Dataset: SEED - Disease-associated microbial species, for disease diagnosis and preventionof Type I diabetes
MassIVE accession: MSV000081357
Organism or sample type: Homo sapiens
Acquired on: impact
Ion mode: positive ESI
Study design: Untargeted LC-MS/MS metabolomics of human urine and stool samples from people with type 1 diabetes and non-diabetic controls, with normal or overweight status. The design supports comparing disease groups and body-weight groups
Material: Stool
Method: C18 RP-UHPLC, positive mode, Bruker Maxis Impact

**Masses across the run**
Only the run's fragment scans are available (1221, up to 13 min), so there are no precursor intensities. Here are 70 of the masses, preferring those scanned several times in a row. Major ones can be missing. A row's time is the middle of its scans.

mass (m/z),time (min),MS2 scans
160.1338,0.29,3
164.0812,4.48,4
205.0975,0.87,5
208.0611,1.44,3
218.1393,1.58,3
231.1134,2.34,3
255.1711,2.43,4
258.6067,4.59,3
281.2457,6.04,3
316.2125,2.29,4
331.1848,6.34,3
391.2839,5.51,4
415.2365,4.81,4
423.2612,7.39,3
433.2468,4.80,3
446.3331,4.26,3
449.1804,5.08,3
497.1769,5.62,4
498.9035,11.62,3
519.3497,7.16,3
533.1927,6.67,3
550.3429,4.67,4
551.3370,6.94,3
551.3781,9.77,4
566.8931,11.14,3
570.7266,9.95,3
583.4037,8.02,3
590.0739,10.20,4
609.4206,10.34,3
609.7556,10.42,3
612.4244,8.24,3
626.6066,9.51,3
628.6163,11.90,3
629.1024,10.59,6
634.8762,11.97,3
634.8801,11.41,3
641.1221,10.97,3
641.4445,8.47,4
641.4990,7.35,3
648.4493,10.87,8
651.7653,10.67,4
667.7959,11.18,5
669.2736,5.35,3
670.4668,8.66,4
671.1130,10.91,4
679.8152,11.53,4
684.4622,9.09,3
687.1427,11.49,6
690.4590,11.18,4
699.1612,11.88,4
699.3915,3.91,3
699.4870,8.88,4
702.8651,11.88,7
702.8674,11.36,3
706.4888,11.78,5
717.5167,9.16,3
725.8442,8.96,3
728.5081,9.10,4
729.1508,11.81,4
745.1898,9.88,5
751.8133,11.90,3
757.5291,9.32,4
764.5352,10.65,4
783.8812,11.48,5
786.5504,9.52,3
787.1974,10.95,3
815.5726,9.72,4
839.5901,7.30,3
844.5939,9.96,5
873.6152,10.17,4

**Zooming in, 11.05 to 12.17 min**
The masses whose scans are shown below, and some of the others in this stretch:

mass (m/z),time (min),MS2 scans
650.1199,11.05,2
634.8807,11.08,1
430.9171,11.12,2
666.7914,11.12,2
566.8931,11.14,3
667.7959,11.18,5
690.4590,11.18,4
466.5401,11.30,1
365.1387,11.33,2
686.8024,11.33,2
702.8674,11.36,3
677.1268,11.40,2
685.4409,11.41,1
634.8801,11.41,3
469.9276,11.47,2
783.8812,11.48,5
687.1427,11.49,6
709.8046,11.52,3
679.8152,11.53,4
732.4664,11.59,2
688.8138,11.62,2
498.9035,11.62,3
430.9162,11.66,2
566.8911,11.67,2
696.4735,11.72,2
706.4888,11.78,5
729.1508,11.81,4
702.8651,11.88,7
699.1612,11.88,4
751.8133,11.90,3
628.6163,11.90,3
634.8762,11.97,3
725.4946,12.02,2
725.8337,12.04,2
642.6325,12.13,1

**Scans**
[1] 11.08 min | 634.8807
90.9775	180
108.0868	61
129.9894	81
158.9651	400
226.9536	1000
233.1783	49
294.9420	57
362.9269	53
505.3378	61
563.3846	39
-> Likely salt cluster ion.

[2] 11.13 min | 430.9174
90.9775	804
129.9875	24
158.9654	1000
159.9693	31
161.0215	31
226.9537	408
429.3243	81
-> Likely salt cluster ion.

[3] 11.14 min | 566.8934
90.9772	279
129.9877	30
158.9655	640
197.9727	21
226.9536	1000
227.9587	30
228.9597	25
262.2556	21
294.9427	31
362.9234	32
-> Likely salt cluster ion.

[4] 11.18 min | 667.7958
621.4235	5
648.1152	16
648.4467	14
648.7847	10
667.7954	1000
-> Likely inorganic or metal-containing ion. A better scan would help confirm this.

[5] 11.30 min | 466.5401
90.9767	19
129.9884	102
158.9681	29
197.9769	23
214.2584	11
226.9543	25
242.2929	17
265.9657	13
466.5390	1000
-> Likely inorganic or metal-containing ion.

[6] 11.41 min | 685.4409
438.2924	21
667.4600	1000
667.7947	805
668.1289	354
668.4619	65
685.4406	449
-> Tentative composition C42H63NaO4P+. This ion alone may not settle the call. Much of the strong signal is not assigned to this ion.

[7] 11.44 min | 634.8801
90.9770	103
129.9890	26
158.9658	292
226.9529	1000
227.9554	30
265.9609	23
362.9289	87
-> Likely salt cluster ion.

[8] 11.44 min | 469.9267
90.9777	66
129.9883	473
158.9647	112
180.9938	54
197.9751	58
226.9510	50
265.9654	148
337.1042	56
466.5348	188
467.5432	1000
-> Likely inorganic or metal-containing ion.

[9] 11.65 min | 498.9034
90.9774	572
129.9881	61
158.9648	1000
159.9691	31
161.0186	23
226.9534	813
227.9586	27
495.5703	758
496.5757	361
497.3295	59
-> Likely salt cluster ion.

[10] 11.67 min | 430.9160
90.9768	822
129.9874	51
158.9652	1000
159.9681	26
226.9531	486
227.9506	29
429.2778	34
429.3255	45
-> Likely salt cluster ion.

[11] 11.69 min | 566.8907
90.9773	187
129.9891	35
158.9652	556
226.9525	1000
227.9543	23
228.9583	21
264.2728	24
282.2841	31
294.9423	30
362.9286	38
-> Likely salt cluster ion.

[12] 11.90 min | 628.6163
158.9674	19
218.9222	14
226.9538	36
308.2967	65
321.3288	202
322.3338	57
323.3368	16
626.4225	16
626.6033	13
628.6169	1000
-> Tentatively CCCCCCCCC=CCCCCCCCC(=O)NCC[N+]1(C)CCN=C1CCCCCCCC=CCCCCCCCC or a related isomer (C41H78N3O, [M]+).
Assigned peaks: 308.2967 C20H38NO+; 321.3288 C21H41N2+; 628.6169 precursor

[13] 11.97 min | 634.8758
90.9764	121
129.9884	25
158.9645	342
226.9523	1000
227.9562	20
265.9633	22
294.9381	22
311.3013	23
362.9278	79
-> Likely salt cluster ion.

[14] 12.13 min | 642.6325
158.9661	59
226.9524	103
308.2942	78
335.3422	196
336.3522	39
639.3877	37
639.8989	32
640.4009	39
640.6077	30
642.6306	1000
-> Tentative composition C42H80N3O+.

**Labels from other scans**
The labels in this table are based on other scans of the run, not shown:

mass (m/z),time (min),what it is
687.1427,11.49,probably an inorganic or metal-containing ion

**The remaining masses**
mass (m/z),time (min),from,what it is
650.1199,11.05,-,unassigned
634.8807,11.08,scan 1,probably a salt cluster ion
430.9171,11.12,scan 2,probably a salt cluster ion
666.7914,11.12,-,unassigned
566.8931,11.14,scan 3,probably a salt cluster ion
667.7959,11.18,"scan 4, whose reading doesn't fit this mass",unassigned
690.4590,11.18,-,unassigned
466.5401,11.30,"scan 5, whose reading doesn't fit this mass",unassigned
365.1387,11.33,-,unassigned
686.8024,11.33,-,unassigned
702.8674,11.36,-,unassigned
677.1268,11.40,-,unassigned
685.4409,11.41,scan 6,tentatively C42H63NaO4P+ (the spectrum may be mixed)
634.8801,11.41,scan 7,probably a salt cluster ion
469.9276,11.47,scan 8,probably an inorganic or metal-containing ion
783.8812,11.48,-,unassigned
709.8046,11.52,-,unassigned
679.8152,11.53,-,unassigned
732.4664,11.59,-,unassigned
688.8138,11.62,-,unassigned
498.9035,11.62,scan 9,probably a salt cluster ion
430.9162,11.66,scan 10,probably a salt cluster ion
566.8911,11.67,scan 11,probably a salt cluster ion
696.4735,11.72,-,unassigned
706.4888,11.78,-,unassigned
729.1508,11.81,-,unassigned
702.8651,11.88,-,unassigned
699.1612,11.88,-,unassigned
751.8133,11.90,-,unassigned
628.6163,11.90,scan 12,"tentatively CCCCCCCCC=CCCCCCCCC(=O)NCC[N+]1(C)CCN=C1CCCCCCCC=CCCCCCCCC or an isomer, C41H78N3O [M]+, usually a lab contaminant"
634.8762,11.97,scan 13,probably a salt cluster ion
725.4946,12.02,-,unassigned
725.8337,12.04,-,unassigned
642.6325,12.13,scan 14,tentatively C42H80N3O+